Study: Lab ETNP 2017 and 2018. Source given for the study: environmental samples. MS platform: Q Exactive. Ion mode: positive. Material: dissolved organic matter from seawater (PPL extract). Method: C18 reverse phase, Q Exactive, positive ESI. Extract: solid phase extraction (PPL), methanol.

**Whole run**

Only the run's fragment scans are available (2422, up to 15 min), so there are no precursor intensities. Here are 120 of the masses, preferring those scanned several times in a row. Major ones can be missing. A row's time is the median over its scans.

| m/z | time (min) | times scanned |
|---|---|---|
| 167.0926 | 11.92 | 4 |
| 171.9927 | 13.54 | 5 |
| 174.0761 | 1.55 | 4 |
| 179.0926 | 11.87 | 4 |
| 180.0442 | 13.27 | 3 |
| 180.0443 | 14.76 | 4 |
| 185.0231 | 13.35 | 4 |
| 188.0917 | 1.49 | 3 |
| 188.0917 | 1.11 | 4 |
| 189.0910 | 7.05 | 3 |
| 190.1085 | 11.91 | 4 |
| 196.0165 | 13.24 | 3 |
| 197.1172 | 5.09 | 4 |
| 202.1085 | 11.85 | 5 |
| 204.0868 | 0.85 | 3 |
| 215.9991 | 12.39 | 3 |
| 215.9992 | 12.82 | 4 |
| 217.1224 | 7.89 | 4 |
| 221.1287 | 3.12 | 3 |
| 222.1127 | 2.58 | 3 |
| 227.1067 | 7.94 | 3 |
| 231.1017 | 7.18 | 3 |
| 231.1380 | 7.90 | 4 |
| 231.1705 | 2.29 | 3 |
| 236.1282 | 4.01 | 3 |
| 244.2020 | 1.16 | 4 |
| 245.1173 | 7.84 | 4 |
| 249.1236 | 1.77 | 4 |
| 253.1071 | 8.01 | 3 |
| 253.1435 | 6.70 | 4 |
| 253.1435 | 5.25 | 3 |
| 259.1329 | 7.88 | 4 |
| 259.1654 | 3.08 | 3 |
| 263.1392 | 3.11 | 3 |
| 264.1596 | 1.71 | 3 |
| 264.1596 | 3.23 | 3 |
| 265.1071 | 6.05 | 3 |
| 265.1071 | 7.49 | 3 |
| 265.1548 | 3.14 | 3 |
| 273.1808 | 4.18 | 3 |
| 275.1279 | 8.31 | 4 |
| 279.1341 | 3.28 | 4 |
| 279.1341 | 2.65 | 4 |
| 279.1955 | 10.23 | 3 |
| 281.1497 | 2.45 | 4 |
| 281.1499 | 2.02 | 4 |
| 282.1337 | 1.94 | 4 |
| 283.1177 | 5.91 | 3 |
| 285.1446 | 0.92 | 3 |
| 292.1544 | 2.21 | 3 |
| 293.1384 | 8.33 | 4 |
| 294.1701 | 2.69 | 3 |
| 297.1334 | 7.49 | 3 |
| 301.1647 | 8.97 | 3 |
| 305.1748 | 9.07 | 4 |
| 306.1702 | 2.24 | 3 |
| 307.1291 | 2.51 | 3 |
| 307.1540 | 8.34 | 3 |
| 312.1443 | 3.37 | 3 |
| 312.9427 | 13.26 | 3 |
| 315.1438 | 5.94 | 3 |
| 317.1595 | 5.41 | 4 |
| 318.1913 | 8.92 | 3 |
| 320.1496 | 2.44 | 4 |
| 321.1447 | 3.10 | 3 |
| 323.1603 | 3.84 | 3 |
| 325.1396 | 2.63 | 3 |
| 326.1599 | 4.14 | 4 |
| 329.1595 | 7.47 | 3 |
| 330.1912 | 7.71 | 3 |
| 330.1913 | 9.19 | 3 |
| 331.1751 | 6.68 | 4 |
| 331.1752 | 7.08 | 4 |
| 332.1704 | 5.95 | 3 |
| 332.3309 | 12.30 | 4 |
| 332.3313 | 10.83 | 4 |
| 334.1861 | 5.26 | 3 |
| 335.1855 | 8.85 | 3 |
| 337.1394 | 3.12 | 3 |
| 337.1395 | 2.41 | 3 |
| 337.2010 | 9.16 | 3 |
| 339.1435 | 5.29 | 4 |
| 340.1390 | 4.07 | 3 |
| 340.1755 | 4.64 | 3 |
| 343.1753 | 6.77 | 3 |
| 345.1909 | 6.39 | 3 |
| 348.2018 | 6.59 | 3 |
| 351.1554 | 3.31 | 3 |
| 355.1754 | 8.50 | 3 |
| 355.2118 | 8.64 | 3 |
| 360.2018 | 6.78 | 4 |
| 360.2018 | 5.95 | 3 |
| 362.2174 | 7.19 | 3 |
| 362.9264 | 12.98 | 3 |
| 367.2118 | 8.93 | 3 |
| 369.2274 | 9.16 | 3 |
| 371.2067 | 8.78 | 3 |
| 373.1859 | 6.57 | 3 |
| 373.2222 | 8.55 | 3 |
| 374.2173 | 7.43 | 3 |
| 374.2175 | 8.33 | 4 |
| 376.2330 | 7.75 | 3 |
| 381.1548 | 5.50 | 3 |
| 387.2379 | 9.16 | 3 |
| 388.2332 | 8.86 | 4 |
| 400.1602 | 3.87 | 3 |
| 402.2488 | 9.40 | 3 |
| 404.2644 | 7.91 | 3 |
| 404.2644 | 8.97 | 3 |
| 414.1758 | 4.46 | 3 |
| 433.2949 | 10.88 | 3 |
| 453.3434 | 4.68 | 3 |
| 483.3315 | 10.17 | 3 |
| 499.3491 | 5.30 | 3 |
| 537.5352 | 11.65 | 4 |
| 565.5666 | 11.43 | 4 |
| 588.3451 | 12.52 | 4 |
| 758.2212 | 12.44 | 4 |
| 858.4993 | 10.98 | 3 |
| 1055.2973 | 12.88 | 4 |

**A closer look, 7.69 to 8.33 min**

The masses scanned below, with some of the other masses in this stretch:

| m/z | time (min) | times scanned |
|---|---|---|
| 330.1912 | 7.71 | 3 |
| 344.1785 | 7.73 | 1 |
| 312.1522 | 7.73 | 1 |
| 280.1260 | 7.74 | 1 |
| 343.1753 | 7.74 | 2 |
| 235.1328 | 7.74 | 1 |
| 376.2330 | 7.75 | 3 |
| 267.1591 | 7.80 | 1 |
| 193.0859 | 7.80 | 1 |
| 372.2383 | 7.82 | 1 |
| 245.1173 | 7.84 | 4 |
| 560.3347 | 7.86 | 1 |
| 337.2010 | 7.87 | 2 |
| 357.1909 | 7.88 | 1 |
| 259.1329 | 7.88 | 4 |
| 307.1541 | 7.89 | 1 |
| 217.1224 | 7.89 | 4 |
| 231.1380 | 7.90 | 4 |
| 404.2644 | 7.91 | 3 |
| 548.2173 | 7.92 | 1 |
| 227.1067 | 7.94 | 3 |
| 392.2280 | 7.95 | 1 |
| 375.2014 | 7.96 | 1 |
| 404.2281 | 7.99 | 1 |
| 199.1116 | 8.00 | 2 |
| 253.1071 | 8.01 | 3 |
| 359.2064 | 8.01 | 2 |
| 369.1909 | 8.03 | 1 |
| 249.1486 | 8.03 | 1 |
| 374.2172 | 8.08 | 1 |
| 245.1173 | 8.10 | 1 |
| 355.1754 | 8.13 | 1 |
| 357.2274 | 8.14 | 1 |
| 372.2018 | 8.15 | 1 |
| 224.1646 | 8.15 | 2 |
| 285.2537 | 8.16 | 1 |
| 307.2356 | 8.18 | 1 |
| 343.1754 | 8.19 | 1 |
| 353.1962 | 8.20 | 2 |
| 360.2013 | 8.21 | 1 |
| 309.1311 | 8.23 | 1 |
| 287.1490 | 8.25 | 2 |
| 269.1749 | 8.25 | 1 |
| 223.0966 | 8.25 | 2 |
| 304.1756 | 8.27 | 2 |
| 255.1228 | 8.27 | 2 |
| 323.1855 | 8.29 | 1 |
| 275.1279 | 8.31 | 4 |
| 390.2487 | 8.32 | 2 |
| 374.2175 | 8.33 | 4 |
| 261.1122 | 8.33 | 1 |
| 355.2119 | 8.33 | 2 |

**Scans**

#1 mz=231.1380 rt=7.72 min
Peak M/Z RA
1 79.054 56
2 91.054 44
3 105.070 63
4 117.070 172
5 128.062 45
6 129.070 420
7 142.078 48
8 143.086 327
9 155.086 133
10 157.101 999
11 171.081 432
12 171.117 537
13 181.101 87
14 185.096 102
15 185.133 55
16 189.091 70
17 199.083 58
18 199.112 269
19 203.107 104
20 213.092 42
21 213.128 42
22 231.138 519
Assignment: Composition C15H19O2+; not identified further.
Assigned peaks:
231.138 C15H19O2+ precursor
213.128 C15H17O+ (H2O lost)
203.107 C13H15O2+ (C2H4 lost)
199.112 C14H15O+ (CH4O lost)
189.091 C12H13O2+ (C3H6 lost)
185.133 C14H17+ (CH2O2 lost)
185.096 C13H13O+ (C2H6O lost)
181.101 C14H13+
171.117 C13H15+ (C2H4O2 lost)
171.081 C12H11O+ (C3H8O lost)
157.101 C12H13+ (C3H6O2 lost)
155.086 C12H11+ (C3H8O2 lost)
143.086 C11H11+ (C4H8O2 lost)
129.070 C10H9+ (C5H10O2 lost)
117.070 C9H9+ (C6H10O2 lost)
105.070 C8H9+ (C7H10O2 lost)
91.054 C7H7+ (C8H12O2 lost)
79.054 C6H7+ (C9H12O2 lost)

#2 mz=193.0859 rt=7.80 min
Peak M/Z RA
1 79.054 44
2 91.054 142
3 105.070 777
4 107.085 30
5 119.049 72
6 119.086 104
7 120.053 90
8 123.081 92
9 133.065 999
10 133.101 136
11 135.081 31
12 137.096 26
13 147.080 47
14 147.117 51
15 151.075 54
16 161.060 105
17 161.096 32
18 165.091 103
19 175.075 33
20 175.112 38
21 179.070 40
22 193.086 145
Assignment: Composition C11H13O3+; not identified further.
Assigned peaks:
193.086 C11H13O3+ precursor
179.070 C10H11O3+ (CH2 lost)
165.091 C10H13O2+ (CO lost)
161.060 C10H9O2+ (CH4O lost)
151.075 C9H11O2+ (C2H2O lost)
147.080 C10H11O+ (CH2O2 lost)
133.065 C9H9O+ (C2H4O2 lost)
123.081 C8H11O+ (C3H2O2 lost)
119.086 C9H11+ (C2H2O3 lost)
119.049 C8H7O+ (C3H6O2 lost)
105.070 C8H9+ (C3H4O3 lost)
91.054 C7H7+ (C4H6O3 lost)
79.054 C6H7+ (C5H6O3 lost)

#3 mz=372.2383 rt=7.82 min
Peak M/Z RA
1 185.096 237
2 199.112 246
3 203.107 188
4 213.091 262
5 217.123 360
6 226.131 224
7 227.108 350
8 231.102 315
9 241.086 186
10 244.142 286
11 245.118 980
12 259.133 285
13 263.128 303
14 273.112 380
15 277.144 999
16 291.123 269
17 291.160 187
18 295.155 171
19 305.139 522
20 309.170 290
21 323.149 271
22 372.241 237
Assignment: Ion C19H34NO6+, likely [M+NH4]+ of C19H30O6; structure open. Much of the strong signal is not assigned to this ion.

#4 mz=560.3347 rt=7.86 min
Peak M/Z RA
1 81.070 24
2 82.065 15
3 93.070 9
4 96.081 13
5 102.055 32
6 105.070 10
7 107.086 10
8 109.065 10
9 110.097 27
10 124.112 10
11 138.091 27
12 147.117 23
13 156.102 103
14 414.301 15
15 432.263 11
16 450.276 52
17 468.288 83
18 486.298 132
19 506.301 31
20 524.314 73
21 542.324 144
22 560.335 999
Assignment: Precursor loses H2O to 542.324, 2 H2O to 524.314. Tentative formulas, best first: C28H51NO8P+ 0.84; C33H47NNaO5+ 0.11. If right, neutral C28H50NO8P, [M+H]+. If C28H51NO8P+: fragments: 542.324 C28H49NO7P+, 524.314 C28H47NO6P+, 486.298 C25H45NO6P+, 468.288 C25H43NO5P+, 450.276 C25H41NO4P+, 414.301 C26H40NO3+, 156.102 C8H14NO2+, 147.117 C11H15+, 138.091 C8H12NO+, 124.112 C8H14N+, 110.097 C7H12N+, 109.065 C7H9O+, 107.086 C8H11+, 105.070 C8H9+, 102.055 C4H8NO2+, 96.081 C6H10N+, 93.070 C7H9+, 82.065 C5H8N+, 81.070 C6H9+.

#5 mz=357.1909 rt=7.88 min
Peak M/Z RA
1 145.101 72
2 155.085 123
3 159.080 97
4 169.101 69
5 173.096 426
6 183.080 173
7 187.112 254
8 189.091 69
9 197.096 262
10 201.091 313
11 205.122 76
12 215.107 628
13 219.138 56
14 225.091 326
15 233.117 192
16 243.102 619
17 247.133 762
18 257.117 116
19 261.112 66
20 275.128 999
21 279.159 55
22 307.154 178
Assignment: Ion C18H29O7+, likely [M+H]+ of C18H28O7; structure open.
Assigned peaks:
307.154 C17H23O5+
279.159 C16H23O4+ (C2H6O3 lost)
275.128 C16H19O4+
261.112 C15H17O4+
257.117 C16H17O3+
247.133 C15H19O3+
243.102 C15H15O3+
225.091 C15H13O2+
219.138 C14H19O2+ (C4H10O5 lost)
205.122 C13H17O2+ (C5H12O5 lost)
189.091 C12H13O2+
187.112 C13H15O+
183.080 C13H11O+
173.096 C12H13O+
169.101 C13H13+
159.080 C11H11O+
155.085 C12H11+
145.101 C11H13+

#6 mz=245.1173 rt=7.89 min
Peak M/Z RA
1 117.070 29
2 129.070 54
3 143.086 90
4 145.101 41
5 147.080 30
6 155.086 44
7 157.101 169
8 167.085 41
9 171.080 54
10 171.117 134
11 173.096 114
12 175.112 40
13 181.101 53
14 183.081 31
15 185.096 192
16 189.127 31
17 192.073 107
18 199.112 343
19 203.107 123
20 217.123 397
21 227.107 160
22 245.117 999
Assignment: Composition C15H17O3+; not identified further. Likely class: Prenol lipids.
Assigned peaks:
245.117 C15H17O3+ precursor
227.107 C15H15O2+ (H2O lost)
217.123 C14H17O2+ (CO lost)
203.107 C13H15O2+ (C2H2O lost)
199.112 C14H15O+ (CH2O2 lost)
189.127 C13H17O+ (C2O2 lost)
185.096 C13H13O+ (C2H4O2 lost)
183.081 C13H11O+ (C2H6O2 lost)
181.101 C14H13+ (CH2O2 + H2O lost)
175.112 C12H15O+ (C3H2O2 lost)
173.096 C12H13O+ (C3H4O2 lost)
171.117 C13H15+ (C2H2O3 lost)
171.080 C12H11O+ (C3H6O2 lost)
167.085 C13H11+ (C2H6O3 lost)
157.101 C12H13+ (C3H4O3 lost)
155.086 C12H11+ (C3H6O3 lost)
147.080 C10H11O+ (C5H6O2 lost)
145.101 C11H13+ (C4H4O3 lost)
143.086 C11H11+ (C4H6O3 lost)
129.070 C10H9+ (C5H8O3 lost)
117.070 C9H9+ (C6H8O3 lost)

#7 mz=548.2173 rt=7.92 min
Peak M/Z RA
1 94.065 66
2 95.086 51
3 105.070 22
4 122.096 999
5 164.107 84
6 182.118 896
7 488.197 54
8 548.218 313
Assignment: Small ions: 164.107 C10H14NO+, 122.096 C8H12N+, 95.086 C7H11+, 94.065 C6H8N+. Tentative formulas, best first: C24H40NO9P2+ 0.48; C20H38NO16+ 0.39; C33H30N3O5+ 0.08.

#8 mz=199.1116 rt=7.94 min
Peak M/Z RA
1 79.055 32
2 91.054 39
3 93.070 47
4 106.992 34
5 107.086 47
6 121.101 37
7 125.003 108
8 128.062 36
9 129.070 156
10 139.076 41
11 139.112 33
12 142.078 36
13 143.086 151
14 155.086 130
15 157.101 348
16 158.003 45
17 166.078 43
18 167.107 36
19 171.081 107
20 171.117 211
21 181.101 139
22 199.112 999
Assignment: Composition C14H15O+; not identified further.
Assigned peaks:
199.112 C14H15O+ precursor
181.101 C14H13+ (H2O lost)
171.117 C13H15+ (CO lost)
171.081 C12H11O+ (C2H4 lost)
166.078 C13H10+•
157.101 C12H13+ (C2H2O lost)
155.086 C12H11+ (C2H4O lost)
143.086 C11H11+ (C3H4O lost)
142.078 C11H10+•
129.070 C10H9+ (C4H6O lost)
128.062 C10H8+•
107.086 C8H11+ (C6H4O lost)
93.070 C7H9+ (C7H6O lost)
91.054 C7H7+ (C7H8O lost)
79.055 C6H7+ (C8H8O lost)

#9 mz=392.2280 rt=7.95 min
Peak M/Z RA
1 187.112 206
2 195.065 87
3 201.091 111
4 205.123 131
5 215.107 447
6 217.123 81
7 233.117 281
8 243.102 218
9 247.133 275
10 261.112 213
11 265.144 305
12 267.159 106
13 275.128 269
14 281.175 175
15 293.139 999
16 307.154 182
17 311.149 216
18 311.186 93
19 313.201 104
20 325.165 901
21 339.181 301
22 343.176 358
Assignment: Ion C18H34NO8+, likely [M+NH4]+ of C18H30O8; structure open.
Assigned peaks:
343.176 C17H27O7+
339.181 C18H27O6+ (2 H2O + NH3 lost)
325.165 C17H25O6+
313.201 C17H29O5+ (CH5NO3 lost)
311.186 C17H27O5+
311.149 C16H23O6+
307.154 C17H23O5+
293.139 C16H21O5+
281.175 C16H25O4+
275.128 C16H19O4+
267.159 C15H23O4+
265.144 C15H21O4+
261.112 C15H17O4+
247.133 C15H19O3+
215.107 C14H15O2+
205.123 C13H17O2+
201.091 C13H13O2+
195.065 C10H11O4+
187.112 C13H15O+

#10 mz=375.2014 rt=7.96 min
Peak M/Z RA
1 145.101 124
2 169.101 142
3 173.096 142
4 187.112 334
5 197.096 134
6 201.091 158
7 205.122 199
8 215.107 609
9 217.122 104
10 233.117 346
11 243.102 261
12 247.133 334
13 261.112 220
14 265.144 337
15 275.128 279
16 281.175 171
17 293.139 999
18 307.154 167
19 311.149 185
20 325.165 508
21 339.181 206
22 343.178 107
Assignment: Elutes with scan 9, and the two masses fit one molecule, C18H30O8, as [M+NH4]+ there and [M+H]+ here. So this ion is probably C18H31O8+.
Assigned peaks:
339.181 C18H27O6+ (2 H2O lost)
325.165 C17H25O6+
311.149 C16H23O6+
307.154 C17H23O5+
293.139 C16H21O5+
281.175 C16H25O4+ (C2H6O4 lost)
275.128 C16H19O4+
265.144 C15H21O4+
261.112 C15H17O4+
247.133 C15H19O3+
243.102 C15H15O3+
205.122 C13H17O2+
201.091 C13H13O2+
197.096 C14H13O+
187.112 C13H15O+
173.096 C12H13O+
169.101 C13H13+
145.101 C11H13+

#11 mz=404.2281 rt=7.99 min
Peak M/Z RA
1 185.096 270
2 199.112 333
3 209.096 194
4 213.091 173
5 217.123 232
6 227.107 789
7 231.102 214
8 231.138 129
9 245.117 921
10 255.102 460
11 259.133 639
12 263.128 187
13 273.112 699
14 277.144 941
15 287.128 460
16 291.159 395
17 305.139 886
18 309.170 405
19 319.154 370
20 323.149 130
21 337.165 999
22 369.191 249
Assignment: Ion C19H34NO8+, likely [M+NH4]+ of C19H30O8; structure open.
Assigned peaks:
369.191 C19H29O7+ (H2O + NH3 lost)
337.165 C18H25O6+
323.149 C17H23O6+
319.154 C18H23O5+
309.170 C17H25O5+
305.139 C17H21O5+
291.159 C17H23O4+
287.128 C17H19O4+
277.144 C16H21O4+
273.112 C16H17O4+
259.133 C16H19O3+
217.123 C14H17O2+
213.091 C14H13O2+
209.096 C15H13O+
199.112 C14H15O+
185.096 C13H13O+

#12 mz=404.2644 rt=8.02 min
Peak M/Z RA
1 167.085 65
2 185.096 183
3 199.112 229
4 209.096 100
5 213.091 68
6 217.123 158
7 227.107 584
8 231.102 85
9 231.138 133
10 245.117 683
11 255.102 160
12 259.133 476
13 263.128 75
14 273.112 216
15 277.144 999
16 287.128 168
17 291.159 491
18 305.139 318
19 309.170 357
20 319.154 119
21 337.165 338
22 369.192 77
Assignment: Ion C20H38NO7+, likely [M+NH4]+ of C20H34O7; structure open. Much of the strong signal is not assigned to this ion.

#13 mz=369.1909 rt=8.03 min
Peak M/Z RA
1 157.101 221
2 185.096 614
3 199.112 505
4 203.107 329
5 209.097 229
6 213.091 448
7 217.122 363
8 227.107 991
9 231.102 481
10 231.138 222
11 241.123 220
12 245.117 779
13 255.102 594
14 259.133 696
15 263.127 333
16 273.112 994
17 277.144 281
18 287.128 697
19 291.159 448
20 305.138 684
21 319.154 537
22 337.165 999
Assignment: Elutes with scan 11, and together they fit one molecule, C19H30O8, as [M+NH4]+ there and [M+H-H2O]+ here. That would make the ion C19H29O7+.
Assigned peaks:
337.165 C18H25O6+ (CH4O lost)
319.154 C18H23O5+
305.138 C17H21O5+
291.159 C17H23O4+ (C2H6O3 lost)
287.128 C17H19O4+
277.144 C16H21O4+ (C3H8O3 lost)
273.112 C16H17O4+
263.127 C15H19O4+ (C4H10O3 lost)
259.133 C16H19O3+
255.102 C16H15O3+
241.123 C16H17O2+
231.138 C15H19O2+ (C4H10O5 lost)
217.122 C14H17O2+ (C5H12O5 lost)
203.107 C13H15O2+ (C6H14O5 lost)
199.112 C14H15O+
185.096 C13H13O+
157.101 C12H13+

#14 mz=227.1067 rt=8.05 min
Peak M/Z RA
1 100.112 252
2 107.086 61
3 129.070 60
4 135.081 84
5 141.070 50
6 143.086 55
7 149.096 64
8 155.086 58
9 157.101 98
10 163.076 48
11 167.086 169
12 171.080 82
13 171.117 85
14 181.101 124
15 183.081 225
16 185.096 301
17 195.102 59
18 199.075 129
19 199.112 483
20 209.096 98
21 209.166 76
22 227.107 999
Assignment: Composition C15H15O2+; not identified further.
Assigned peaks:
227.107 C15H15O2+ precursor
209.096 C15H13O+ (H2O lost)
199.112 C14H15O+ (CO lost)
199.075 C13H11O2+ (C2H4 lost)
185.096 C13H13O+ (C2H2O lost)
183.081 C13H11O+ (C2H4O lost)
181.101 C14H13+ (CH2O2 lost)
171.117 C13H15+ (C2O2 lost)
171.080 C12H11O+ (C3H4O lost)
167.086 C13H11+ (C2H4O2 lost)
163.076 C10H11O2+ (C5H4 lost)
157.101 C12H13+ (C3H2O2 lost)
155.086 C12H11+ (C3H4O2 lost)
143.086 C11H11+ (C4H4O2 lost)
141.070 C11H9+ (C4H6O2 lost)
135.081 C9H11O+ (C6H4O lost)
129.070 C10H9+ (C5H6O2 lost)
107.086 C8H11+ (C7H4O2 lost)

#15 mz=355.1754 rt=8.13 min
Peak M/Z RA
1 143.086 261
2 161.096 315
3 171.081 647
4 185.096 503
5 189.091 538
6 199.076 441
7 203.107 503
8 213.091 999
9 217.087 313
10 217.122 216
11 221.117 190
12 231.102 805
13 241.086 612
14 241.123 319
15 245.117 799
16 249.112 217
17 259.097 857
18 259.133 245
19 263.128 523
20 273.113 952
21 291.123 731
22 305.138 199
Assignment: Ion C18H27O7+, likely [M+H]+ of C18H26O7; structure open.
Assigned peaks:
305.138 C17H21O5+
291.123 C16H19O5+
273.113 C16H17O4+
263.128 C15H19O4+ (C3H8O3 lost)
259.133 C16H19O3+
259.097 C15H15O4+
249.112 C14H17O4+ (C4H10O3 lost)
245.117 C15H17O3+
241.123 C16H17O2+
241.086 C15H13O3+
221.117 C13H17O3+ (C5H10O4 lost)
217.122 C14H17O2+ (C4H10O5 lost)
203.107 C13H15O2+ (C5H12O5 lost)
189.091 C12H13O2+ (C6H14O5 lost)
185.096 C13H13O+
171.081 C12H11O+
161.096 C11H13O+ (C7H14O6 lost)
143.086 C11H11+

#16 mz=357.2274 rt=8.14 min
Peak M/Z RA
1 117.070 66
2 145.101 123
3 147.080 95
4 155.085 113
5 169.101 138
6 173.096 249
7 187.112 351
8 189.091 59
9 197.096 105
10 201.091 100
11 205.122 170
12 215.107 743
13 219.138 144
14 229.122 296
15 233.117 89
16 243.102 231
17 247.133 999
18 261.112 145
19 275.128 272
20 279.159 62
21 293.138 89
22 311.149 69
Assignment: Reads as calcium adduct ion (CaC14H36N3O3Na+).

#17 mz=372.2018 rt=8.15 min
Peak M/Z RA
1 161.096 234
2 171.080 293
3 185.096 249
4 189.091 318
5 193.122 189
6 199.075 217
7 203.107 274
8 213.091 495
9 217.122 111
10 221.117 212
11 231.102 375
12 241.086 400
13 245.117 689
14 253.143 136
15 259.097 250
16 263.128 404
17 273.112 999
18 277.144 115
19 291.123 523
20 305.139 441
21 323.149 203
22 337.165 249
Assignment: Appears at about the same time as scan 15, and the two masses fit one molecule, C18H26O7, as [M+H]+ there and [M+NH4]+ here. So this ion is probably C18H30NO7+.
Assigned peaks:
337.165 C18H25O6+ (H2O + NH3 lost)
323.149 C17H23O6+
305.139 C17H21O5+
291.123 C16H19O5+
277.144 C16H21O4+
273.112 C16H17O4+
263.128 C15H19O4+
259.097 C15H15O4+
253.143 C14H21O4+ (C4H9NO3 lost)
245.117 C15H17O3+
241.086 C15H13O3+
221.117 C13H17O3+ (C5H13NO4 lost)
203.107 C13H15O2+
199.075 C13H11O2+
193.122 C12H17O2+ (C6H13NO5 lost)
189.091 C12H13O2+
185.096 C13H13O+
171.080 C12H11O+
161.096 C11H13O+

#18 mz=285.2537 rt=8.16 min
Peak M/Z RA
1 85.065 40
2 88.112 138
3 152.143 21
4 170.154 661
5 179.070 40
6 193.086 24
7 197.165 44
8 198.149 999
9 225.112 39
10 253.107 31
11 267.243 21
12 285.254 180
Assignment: [M+H]+ of C16H32N2O2; best candidate, uncertain: N,N'-dipentylhexanediamide, CCCCCNC(=O)CCCCC(=O)NCCCCC. Likely class: Fatty Acyls.
Assigned peaks:
285.254 C16H33N2O2+ precursor
198.149 C11H20NO2+ (C5H13N lost)
197.165 C11H21N2O+ (C5H12O lost)
170.154 C10H20NO+ (C6H13NO lost)
88.112 C5H14N+ (C11H19NO2 lost)
85.065 C5H9O+
Ranked candidates for C16H32N2O2 [M+H]+:
N,N'-dipentylhexanediamide, CCCCCNC(=O)CCCCC(=O)NCCCCC: 59%
N,N'-bis(3-methylbutyl)hexanediamide, CC(C)CCNC(=O)CCCCC(=O)NCCC(C)C: 6%
not listed: 35%

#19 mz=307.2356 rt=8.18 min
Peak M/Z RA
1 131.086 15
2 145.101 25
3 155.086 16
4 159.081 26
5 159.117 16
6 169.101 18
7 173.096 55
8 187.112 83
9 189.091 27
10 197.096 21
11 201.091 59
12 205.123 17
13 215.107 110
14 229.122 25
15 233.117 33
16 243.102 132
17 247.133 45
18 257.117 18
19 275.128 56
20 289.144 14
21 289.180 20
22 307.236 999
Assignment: Appears at about the same time as scan 18, and together they fit one molecule, C16H32N2O2, as [M+H]+ there and [M+Na]+ here. The ion is then C16H32N2NaO2+.

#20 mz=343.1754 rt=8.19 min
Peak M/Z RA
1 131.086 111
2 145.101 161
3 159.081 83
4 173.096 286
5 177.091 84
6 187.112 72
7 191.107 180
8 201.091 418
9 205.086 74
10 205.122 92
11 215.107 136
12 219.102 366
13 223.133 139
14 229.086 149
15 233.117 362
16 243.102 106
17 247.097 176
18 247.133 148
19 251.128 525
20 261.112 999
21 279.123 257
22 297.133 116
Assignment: Ion C17H27O7+, likely [M+H]+ of C17H26O7; structure open.
Assigned peaks:
297.133 C15H21O6+ (C2H6O lost)
279.123 C15H19O5+
261.112 C15H17O4+
251.128 C14H19O4+ (C3H8O3 lost)
247.133 C15H19O3+
247.097 C14H15O4+
243.102 C15H15O3+
233.117 C14H17O3+
229.086 C14H13O3+
223.133 C13H19O3+ (C4H8O4 lost)
215.107 C14H15O2+
205.122 C13H17O2+ (C4H10O5 lost)
191.107 C12H15O2+ (C5H12O5 lost)
187.112 C13H15O+
177.091 C11H13O2+ (C6H14O5 lost)
173.096 C12H13O+
159.081 C11H11O+
145.101 C11H13+ (C6H14O7 lost)
131.086 C10H11+

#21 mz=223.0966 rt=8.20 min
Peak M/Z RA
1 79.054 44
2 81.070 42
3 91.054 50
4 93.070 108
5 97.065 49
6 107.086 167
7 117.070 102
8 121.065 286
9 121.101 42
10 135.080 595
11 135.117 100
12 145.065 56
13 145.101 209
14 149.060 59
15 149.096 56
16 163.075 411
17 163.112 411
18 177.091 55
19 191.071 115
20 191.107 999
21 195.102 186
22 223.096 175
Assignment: Composition C12H15O4+; not identified further.
Assigned peaks:
223.096 C12H15O4+ precursor
195.102 C11H15O3+ (CO lost)
191.071 C11H11O3+ (CH4O lost)
177.091 C11H13O2+ (CH2O2 lost)
163.075 C10H11O2+ (C2H4O2 lost)
149.096 C10H13O+ (C2H2O3 lost)
149.060 C9H9O2+ (C3H6O2 lost)
145.101 C11H13+ (CH2O4 lost)
145.065 C10H9O+ (C2H6O3 lost)
135.117 C10H15+ (C2O4 lost)
135.080 C9H11O+ (C3H4O3 lost)
121.101 C9H13+ (C3H2O4 lost)
121.065 C8H9O+ (C4H6O3 lost)
117.070 C9H9+ (C3H6O4 lost)
107.086 C8H11+ (C4H4O4 lost)
97.065 C6H9O+ (C6H6O3 lost)
93.070 C7H9+ (C5H6O4 lost)
91.054 C7H7+ (C5H8O4 lost)
81.070 C6H9+ (C6H6O4 lost)
79.054 C6H7+ (C6H8O4 lost)

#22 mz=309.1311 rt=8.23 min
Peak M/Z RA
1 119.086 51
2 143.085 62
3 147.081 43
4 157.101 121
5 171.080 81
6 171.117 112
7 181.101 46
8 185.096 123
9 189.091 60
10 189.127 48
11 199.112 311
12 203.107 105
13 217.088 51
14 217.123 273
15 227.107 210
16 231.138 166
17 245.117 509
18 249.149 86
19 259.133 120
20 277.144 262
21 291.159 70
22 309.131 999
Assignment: Composition C14H22NaO6+; not identified further. This ion alone may not settle the call.

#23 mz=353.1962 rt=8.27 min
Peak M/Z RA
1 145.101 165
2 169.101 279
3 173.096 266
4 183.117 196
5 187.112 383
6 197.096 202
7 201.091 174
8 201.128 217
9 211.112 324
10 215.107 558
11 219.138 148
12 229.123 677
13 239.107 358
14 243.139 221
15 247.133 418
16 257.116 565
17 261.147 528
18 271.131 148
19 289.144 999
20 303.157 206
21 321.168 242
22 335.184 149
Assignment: Ion C19H29O6+, likely [M+H]+ of C19H28O6; structure open.
Assigned peaks:
289.144 C17H21O4+
247.133 C15H19O3+ (C4H10O3 lost)
243.139 C16H19O2+
239.107 C16H15O2+
219.138 C14H19O2+ (C5H10O4 lost)
201.128 C14H17O+ (C5H12O5 lost)
187.112 C13H15O+ (C6H14O5 lost)
183.117 C14H15+
173.096 C12H13O+ (C7H16O5 lost)
169.101 C13H13+
145.101 C11H13+

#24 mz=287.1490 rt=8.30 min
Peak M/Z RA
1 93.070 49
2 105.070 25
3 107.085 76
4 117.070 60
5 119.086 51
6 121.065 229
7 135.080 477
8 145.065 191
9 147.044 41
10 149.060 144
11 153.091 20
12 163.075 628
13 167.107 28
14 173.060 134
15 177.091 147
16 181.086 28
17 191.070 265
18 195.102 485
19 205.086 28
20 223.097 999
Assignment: Ion C14H23O6+, likely [M+H]+ of C14H22O6; structure open.
Assigned peaks:
223.097 C12H15O4+
195.102 C11H15O3+ (C3H8O3 lost)
191.070 C11H11O3+
177.091 C11H13O2+
173.060 C11H9O2+
149.060 C9H9O2+
147.044 C9H7O2+
145.065 C10H9O+
135.080 C9H11O+ (C5H12O5 lost)
121.065 C8H9O+ (C6H14O5 lost)
119.086 C9H11+ (C5H12O6 lost)
117.070 C9H9+
107.085 C8H11+ (C6H12O6 lost)
93.070 C7H9+ (C7H14O6 lost)

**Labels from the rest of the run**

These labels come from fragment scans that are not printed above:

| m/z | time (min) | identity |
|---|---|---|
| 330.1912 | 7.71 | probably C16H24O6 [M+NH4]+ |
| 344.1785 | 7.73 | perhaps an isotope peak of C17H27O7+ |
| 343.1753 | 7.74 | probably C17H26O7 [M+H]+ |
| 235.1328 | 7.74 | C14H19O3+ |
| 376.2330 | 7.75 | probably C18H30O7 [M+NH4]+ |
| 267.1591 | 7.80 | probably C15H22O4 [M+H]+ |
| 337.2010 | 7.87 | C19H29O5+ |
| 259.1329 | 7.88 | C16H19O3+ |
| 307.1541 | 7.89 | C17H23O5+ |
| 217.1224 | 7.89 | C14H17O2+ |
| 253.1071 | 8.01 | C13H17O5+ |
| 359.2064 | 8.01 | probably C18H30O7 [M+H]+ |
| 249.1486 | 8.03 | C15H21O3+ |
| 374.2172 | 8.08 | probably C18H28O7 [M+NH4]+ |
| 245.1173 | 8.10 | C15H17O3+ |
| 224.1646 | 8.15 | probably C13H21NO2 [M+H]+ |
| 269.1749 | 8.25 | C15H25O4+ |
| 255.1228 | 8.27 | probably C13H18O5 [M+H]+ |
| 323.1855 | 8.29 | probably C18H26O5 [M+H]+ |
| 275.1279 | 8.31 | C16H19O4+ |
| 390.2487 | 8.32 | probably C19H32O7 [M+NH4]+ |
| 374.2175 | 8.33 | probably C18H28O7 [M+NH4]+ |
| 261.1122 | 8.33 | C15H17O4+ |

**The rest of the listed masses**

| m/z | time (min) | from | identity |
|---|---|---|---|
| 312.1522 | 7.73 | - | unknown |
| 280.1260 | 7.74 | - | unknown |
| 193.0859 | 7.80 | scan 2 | C11H13O3+ |
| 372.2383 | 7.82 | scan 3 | probably C19H30O6 [M+NH4]+ (the spectrum may be mixed) |
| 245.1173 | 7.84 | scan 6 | C15H17O3+ |
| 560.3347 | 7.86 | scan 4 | unknown |
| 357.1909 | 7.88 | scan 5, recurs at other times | probably C18H28O7 [M+H]+ (perhaps background, or a peak's tail) |
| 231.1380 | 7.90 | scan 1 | C15H19O2+ |
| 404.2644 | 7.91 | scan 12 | probably C20H34O7 [M+NH4]+ (the spectrum may be mixed) |
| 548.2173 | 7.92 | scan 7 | unknown |
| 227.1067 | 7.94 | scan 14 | C15H15O2+ |
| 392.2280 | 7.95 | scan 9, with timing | probably [M+NH4]+ of the molecule that gives 375.2014 (C18H30O8) |
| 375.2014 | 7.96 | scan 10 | probably C18H30O8 [M+H]+ |
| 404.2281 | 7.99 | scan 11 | probably C19H30O8 [M+NH4]+ |
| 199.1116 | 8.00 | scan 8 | C14H15O+ |
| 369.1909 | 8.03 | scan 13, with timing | probably [M+H-H2O]+ of the molecule that gives 404.2281 (C19H30O8) |
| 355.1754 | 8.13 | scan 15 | probably C18H26O7 [M+H]+ |
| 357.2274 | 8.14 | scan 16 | probably a calcium adduct ion |
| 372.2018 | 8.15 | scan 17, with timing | probably [M+NH4]+ of the molecule that gives 355.1754 (C18H26O7) |
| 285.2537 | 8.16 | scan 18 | tentatively N,N'-dipentylhexanediamide, C16H32N2O2 [M+H]+, usually a lab contaminant |
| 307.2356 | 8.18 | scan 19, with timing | probably [M+Na]+ of the molecule that gives 285.2537 (tentatively N,N'-dipentylhexanediamide), usually a lab contaminant |
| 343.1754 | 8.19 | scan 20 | probably C17H26O7 [M+H]+ |
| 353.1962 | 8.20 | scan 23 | probably C19H28O6 [M+H]+ |
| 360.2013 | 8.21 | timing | probably [M+NH4]+ of the molecule that gives 343.1754 (C17H26O7) |
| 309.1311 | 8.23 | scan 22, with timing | probably [M+Na]+ of the molecule that gives 287.1490 (C14H22O6) |
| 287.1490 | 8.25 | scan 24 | probably C14H22O6 [M+H]+ |
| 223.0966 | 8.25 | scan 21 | C12H15O4+ |
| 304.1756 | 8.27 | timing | probably [M+NH4]+ of the molecule that gives 287.1490 (C14H22O6) |
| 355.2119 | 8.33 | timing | probably [M+H-H2O]+ of the molecule that gives 390.2487 (C19H32O7) |

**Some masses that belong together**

- At 7.96 min, 2 masses probably come from one molecule, C18H30O8: 375.2014 [M+H]+ and 392.2280 [M+NH4]+.
- At 7.99 min, 2 masses probably come from one molecule, C19H30O8: 404.2281 [M+NH4]+ and 369.1909 [M+H-H2O]+.
- At 8.13 min, 2 masses probably come from one molecule, C18H26O7: 355.1754 [M+H]+ and 372.2018 [M+NH4]+.
- At 8.16 min, 2 masses probably come from one molecule, tentatively N,N'-dipentylhexanediamide (C16H32N2O2), usually a lab contaminant: 285.2537 [M+H]+ and 307.2356 [M+Na]+.
- At 8.19 min, 2 masses probably come from one molecule, C17H26O7: 343.1754 [M+H]+ and 360.2013 [M+NH4]+.
- At 8.25 min, 3 masses probably come from one molecule, C14H22O6: 287.1490 [M+H]+, 309.1311 [M+Na]+ and 304.1756 [M+NH4]+.
- At 8.32 min, 2 masses probably come from one molecule, C19H32O7: 390.2487 [M+NH4]+ and 355.2119 [M+H-H2O]+.